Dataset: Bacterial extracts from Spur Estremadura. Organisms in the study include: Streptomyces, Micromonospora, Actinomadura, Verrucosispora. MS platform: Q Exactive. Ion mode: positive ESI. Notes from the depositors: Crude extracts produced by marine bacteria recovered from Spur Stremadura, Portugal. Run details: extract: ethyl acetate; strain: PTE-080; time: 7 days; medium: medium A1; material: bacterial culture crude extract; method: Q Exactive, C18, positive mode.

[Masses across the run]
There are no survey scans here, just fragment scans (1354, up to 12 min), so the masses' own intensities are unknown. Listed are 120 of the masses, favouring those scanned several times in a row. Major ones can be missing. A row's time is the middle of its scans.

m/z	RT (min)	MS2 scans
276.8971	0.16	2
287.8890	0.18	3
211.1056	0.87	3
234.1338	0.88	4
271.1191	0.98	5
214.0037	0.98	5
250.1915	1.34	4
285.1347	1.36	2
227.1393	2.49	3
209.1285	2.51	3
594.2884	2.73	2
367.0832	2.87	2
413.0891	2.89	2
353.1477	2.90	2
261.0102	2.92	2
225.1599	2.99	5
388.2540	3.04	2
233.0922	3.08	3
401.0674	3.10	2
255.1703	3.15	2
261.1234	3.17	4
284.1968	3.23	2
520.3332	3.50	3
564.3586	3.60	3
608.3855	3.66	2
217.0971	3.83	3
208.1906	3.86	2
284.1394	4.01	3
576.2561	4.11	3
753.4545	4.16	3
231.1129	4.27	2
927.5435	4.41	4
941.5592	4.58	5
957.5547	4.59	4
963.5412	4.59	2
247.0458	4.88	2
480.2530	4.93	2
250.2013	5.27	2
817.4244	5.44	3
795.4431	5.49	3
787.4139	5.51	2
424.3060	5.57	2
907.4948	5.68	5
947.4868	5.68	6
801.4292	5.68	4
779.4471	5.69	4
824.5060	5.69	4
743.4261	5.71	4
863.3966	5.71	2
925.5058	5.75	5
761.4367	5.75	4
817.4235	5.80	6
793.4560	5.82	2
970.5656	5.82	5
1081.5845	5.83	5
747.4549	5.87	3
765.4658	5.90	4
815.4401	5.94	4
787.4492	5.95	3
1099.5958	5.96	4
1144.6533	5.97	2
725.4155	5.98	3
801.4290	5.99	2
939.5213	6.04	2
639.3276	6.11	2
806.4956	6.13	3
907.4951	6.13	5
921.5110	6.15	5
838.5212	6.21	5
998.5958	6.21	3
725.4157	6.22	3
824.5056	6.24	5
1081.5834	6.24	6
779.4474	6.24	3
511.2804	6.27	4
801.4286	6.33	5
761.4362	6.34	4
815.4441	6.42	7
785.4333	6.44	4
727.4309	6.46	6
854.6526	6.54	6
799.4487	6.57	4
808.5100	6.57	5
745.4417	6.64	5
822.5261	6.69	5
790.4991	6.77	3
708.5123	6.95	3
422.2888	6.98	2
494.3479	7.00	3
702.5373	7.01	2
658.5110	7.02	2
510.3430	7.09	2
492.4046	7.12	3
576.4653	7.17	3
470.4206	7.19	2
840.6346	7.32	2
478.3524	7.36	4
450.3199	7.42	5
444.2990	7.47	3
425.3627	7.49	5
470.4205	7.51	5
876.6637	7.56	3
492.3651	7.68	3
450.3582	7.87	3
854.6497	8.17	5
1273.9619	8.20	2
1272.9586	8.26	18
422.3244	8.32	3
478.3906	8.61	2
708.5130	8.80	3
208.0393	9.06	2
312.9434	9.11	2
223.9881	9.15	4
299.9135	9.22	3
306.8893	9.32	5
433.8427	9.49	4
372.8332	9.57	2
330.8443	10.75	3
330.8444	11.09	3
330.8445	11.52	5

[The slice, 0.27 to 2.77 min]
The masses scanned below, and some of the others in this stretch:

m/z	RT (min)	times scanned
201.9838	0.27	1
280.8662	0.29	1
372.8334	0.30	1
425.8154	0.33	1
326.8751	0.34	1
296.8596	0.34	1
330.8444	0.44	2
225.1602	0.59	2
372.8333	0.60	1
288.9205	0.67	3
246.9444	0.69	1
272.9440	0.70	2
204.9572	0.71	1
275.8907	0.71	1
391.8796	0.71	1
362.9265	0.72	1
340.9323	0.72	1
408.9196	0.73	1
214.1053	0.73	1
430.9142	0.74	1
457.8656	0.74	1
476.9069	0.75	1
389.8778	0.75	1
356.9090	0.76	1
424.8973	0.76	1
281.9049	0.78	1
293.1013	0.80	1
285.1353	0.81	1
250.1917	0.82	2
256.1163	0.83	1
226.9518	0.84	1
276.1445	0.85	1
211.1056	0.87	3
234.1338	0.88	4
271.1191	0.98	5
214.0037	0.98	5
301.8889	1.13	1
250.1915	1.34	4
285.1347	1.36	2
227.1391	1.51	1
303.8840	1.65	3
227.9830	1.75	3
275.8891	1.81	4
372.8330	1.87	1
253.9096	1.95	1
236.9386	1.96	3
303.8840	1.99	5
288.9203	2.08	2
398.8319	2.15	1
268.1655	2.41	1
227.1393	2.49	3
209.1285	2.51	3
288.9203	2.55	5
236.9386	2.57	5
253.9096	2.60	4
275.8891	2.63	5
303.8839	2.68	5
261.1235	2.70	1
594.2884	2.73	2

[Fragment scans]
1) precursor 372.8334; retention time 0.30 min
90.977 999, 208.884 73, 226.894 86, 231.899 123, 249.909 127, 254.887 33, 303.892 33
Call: Likely inorganic or metal-containing ion. Confidence 0.80.

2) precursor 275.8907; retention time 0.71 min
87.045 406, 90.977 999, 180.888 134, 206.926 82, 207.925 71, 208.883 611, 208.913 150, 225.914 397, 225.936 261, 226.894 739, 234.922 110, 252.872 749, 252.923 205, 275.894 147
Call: Likely inorganic or metal-containing ion. Confidence 0.80.

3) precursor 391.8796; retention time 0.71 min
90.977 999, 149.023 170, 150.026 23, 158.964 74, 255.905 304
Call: Likely inorganic or metal-containing ion. Confidence 0.65.

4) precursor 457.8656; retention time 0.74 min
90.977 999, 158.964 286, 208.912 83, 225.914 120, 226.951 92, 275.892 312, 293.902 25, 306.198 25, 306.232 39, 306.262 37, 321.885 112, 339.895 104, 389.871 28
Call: Likely inorganic or metal-containing ion. Confidence 0.80.

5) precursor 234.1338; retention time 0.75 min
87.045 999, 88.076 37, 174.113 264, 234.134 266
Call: Fragment formulas: 174.113 C8H16NO3+, 87.045 C4H7O2+. [M+H]+ of C10H19NO5; best candidate, uncertain: 2-[2-acetyloxyethyl(2-hydroxyethyl)amino]ethyl acetate, CC(=O)OCCN(CCO)CCOC(C)=O. Confidence 0.64. Class: Carboxylic acids and derivatives.
Chance of each structure for C10H19NO5 [M+H]+:
2-[2-acetyloxyethyl(2-hydroxyethyl)amino]ethyl acetate, CC(=O)OCCN(CCO)CCOC(C)=O 0.64
not listed 0.36

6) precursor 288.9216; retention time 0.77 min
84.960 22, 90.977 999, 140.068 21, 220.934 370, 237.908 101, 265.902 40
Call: Likely inorganic or metal-containing ion. Confidence 0.80.

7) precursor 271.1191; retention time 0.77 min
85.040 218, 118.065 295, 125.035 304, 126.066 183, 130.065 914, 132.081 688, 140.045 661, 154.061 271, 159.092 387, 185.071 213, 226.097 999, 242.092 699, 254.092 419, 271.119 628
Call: Peaks explained: 226.097 C13H12N3O+, 130.065 C9H8N+. Ion C14H15N4O2+, likely [M+H]+ of C14H14N4O2; structure open. Confidence 0.98.
Chance of each structure for C14H14N4O2 [M+H]+:
2-amino-3-(1H-indol-3-yl)-N-(1,3-oxazol-5-yl)propanamide, NC(Cc1c[nH]c2ccccc12)C(=O)Nc1cnco1 0.04
2-amino-3-(1H-indol-3-yl)-N-(1,2-oxazol-3-yl)propanamide, NC(Cc1c[nH]c2ccccc12)C(=O)Nc1ccon1 0.04
NC=C1NC(=O)C(Cc2c[nH]c3ccccc23)NC1=O (in silico) 0.03
not listed 0.89

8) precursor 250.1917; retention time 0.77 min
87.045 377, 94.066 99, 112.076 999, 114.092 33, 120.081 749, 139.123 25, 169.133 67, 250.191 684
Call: Assigned product ions: 169.133 C9H17N2O+, 120.081 C8H10N+, 112.076 C6H10NO+, 94.066 C6H8N+. Ion formula C14H24N3O+; adduct and structure open. Confidence 0.96.

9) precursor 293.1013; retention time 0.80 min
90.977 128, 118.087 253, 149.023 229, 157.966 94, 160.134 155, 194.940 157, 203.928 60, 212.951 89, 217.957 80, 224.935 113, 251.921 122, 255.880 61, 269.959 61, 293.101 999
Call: Ion formula C14H14N4NaO2+; adduct and structure open. Another ion of the same compound would help confirm this.

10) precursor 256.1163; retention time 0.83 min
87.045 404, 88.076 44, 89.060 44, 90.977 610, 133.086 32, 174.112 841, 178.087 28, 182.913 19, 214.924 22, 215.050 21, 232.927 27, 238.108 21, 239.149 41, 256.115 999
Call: Comes out with scan 5, and together they fit one molecule, C10H19NO5, as [M+H]+ there and [M+Na]+ here. Assigned ions: 174.112 C8H16NO3+, 89.060 C4H9O2+, 88.076 C4H10NO+, 87.045 C4H7O2+. [M+Na]+ of C10H19NO5, probably 2-[2-acetyloxyethyl(2-hydroxyethyl)amino]ethyl acetate, CC(=O)OCCN(CCO)CCOC(C)=O. Confidence 0.76.
Chance of each structure for C10H19NO5 [M+Na]+:
2-[2-acetyloxyethyl(2-hydroxyethyl)amino]ethyl acetate, CC(=O)OCCN(CCO)CCOC(C)=O 0.76
not listed 0.24

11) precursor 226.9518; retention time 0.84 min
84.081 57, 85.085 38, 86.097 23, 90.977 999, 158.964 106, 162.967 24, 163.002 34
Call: Likely salt cluster ion. Confidence 0.80.

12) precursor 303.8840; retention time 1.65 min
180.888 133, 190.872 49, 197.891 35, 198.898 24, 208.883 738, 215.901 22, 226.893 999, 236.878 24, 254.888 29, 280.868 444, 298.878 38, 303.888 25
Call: Likely inorganic or metal-containing ion. Confidence 0.80.

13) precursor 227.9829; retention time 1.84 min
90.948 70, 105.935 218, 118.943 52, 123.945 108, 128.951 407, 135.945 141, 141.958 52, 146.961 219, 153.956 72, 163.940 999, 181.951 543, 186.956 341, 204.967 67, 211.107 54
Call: Likely inorganic or metal-containing ion. Confidence 0.80.

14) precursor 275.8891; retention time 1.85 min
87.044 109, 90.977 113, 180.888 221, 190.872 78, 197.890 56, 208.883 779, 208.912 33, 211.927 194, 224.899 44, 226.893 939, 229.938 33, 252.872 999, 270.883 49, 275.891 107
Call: Likely inorganic or metal-containing ion. Confidence 0.80.

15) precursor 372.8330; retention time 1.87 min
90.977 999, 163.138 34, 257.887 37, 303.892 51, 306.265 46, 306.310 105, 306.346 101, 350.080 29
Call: Likely inorganic or metal-containing ion. Confidence 0.80.

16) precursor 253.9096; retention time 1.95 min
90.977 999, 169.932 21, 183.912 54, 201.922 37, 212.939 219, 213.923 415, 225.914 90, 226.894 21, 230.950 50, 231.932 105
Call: Likely inorganic or metal-containing ion. Confidence 0.80.

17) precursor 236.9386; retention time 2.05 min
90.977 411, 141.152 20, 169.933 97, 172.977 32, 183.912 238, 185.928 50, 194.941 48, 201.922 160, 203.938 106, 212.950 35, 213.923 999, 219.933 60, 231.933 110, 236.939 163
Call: Likely inorganic or metal-containing ion. Confidence 0.80.

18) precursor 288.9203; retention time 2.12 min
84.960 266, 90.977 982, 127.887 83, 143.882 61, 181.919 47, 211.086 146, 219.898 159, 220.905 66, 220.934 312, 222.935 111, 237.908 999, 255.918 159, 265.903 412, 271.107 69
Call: Likely inorganic or metal-containing ion. Confidence 0.80.

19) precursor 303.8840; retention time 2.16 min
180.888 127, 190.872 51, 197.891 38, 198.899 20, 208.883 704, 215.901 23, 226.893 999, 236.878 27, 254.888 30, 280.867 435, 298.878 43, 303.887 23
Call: Likely inorganic or metal-containing ion. Confidence 0.80.

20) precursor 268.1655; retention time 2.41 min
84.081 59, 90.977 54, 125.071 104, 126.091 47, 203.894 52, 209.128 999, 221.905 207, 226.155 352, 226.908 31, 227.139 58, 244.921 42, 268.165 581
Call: Assigned ions: 226.155 C11H20N3O2+, 209.128 C11H17N2O2+. Ion C13H22N3O3+, likely [M+H]+ of C13H21N3O3; structure open. Confidence 0.92.
Chance of each structure for C13H21N3O3 [M+H]+:
CC(=O)NCCCCC1NC(=O)C2CCCN2C1=O (in silico) 0.21
not listed 0.79

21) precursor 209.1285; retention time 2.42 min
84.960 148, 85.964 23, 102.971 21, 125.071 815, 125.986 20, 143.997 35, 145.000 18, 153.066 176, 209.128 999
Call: Fragments: 153.066 C7H9N2O2+, 125.071 C6H9N2O+. Ion formula C11H17N2O2+; adduct and structure open. Confidence 0.97.

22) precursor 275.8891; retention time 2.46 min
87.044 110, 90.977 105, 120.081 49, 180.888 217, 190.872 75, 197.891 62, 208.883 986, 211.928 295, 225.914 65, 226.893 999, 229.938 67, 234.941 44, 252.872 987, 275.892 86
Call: Likely inorganic or metal-containing ion. Confidence 0.80.

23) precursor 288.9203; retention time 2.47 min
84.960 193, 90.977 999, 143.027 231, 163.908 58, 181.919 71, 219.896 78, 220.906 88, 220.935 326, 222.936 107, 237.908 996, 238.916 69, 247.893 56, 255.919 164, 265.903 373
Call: Likely inorganic or metal-containing ion. Confidence 0.80.

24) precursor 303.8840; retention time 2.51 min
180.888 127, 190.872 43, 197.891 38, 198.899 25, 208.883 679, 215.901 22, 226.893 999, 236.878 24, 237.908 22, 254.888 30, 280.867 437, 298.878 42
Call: Likely inorganic or metal-containing ion. Confidence 0.80.

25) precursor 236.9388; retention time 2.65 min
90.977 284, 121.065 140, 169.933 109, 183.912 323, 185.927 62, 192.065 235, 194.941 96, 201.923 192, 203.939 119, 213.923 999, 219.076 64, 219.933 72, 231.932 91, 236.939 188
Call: Likely inorganic or metal-containing ion. Confidence 0.80.

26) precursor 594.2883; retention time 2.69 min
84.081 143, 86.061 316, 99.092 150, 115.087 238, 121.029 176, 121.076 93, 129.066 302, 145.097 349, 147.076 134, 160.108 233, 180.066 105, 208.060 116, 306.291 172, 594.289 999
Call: Fragments with one fitting formula: 160.108 C6H14N3O2+, 145.097 C6H13N2O2+, 129.066 C5H9N2O2+, 115.087 C5H11N2O+, 86.061 C4H8NO+.

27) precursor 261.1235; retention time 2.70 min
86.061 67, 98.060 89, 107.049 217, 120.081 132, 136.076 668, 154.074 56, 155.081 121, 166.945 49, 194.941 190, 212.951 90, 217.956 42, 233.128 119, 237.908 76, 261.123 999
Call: Assigned ions: 136.076 C8H10NO+, 107.049 C7H7O+. [M+H]+ of C14H16N2O3; a weak lead is cyclo(tyrosyl-prolyl), O=C1NC(Cc2ccc(O)cc2)C(=O)N2CCCC12 or something close to it. Confidence 0.64. Class: Carboxylic acids and derivatives.

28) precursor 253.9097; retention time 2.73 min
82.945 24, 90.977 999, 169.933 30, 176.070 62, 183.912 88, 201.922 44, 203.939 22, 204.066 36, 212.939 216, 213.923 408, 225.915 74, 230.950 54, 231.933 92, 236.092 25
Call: Likely inorganic or metal-containing ion. Confidence 0.80.

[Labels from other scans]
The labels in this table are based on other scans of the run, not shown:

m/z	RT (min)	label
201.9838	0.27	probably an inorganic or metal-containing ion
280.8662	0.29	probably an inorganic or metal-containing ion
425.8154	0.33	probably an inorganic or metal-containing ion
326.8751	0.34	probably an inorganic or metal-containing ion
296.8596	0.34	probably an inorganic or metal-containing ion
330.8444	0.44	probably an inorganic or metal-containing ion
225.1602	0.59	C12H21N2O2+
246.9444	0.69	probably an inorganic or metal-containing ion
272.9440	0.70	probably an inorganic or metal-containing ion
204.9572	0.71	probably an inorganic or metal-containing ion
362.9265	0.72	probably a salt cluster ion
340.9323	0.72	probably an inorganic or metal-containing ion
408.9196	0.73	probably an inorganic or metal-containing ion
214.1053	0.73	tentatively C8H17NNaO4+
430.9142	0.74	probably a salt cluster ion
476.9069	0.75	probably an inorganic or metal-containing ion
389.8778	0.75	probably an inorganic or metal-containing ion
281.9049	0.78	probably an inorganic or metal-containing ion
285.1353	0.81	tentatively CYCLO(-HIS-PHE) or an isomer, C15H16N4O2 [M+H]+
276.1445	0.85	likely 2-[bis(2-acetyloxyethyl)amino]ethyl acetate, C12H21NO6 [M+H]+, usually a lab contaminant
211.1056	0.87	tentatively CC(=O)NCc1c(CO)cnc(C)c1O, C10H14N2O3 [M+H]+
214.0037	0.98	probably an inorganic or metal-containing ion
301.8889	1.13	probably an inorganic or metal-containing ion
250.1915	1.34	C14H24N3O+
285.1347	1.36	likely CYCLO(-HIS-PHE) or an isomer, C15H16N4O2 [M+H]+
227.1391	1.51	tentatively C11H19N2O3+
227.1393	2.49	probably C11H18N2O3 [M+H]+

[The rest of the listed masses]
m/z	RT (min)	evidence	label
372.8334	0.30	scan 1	probably an inorganic or metal-containing ion
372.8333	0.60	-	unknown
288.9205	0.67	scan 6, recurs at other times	probably an inorganic or metal-containing ion (perhaps background, or a peak's tail)
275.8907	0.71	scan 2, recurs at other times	probably an inorganic or metal-containing ion (perhaps background, or a peak's tail)
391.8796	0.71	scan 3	probably an inorganic or metal-containing ion
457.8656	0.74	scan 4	probably an inorganic or metal-containing ion
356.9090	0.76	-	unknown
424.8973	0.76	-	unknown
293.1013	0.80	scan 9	probably C14H14N4NaO2+
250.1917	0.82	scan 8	C14H24N3O+
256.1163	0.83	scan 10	likely 2-[2-acetyloxyethyl(2-hydroxyethyl)amino]ethyl acetate, C10H19NO5 [M+Na]+
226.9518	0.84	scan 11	probably a salt cluster ion
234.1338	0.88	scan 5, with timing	probably [M+H]+ of the molecule that gives 256.1163 (C10H19NO5)
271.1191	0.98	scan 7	probably C14H14N4O2 [M+H]+
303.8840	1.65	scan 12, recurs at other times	probably an inorganic or metal-containing ion (perhaps background, or a peak's tail)
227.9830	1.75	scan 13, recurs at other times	probably an inorganic or metal-containing ion (perhaps background, or a peak's tail)
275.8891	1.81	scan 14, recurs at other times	probably an inorganic or metal-containing ion (perhaps background, or a peak's tail)
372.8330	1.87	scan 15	probably an inorganic or metal-containing ion
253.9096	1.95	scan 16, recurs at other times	probably an inorganic or metal-containing ion (perhaps background, or a peak's tail)
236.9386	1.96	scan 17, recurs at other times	probably an inorganic or metal-containing ion (perhaps background, or a peak's tail)
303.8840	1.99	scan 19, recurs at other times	probably an inorganic or metal-containing ion (perhaps background, or a peak's tail)
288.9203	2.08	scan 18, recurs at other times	probably an inorganic or metal-containing ion (perhaps background, or a peak's tail)
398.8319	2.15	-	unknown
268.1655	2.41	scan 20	probably C13H21N3O3 [M+H]+
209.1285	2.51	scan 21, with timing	probably [M+H-H2O]+ of the molecule that gives 227.1393 (C11H18N2O3)
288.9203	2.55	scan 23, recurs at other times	probably an inorganic or metal-containing ion (perhaps background, or a peak's tail)
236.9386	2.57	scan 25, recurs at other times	probably an inorganic or metal-containing ion (perhaps background, or a peak's tail)
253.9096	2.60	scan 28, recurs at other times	probably an inorganic or metal-containing ion (perhaps background, or a peak's tail)
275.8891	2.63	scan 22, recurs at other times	probably an inorganic or metal-containing ion (perhaps background, or a peak's tail)
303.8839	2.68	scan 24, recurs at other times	probably an inorganic or metal-containing ion (perhaps background, or a peak's tail)
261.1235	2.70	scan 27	tentatively cyclo(tyrosyl-prolyl) or an isomer, C14H16N2O3 [M+H]+
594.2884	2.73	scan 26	unknown

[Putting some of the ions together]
- At 0.83 min, 2 masses probably come from one molecule, likely 2-[2-acetyloxyethyl(2-hydroxyethyl)amino]ethyl acetate (C10H19NO5): 256.1163 [M+Na]+ and 234.1338 [M+H]+.
- At 2.49 min, 2 masses probably come from one molecule, C11H18N2O3: 227.1393 [M+H]+ and 209.1285 [M+H-H2O]+.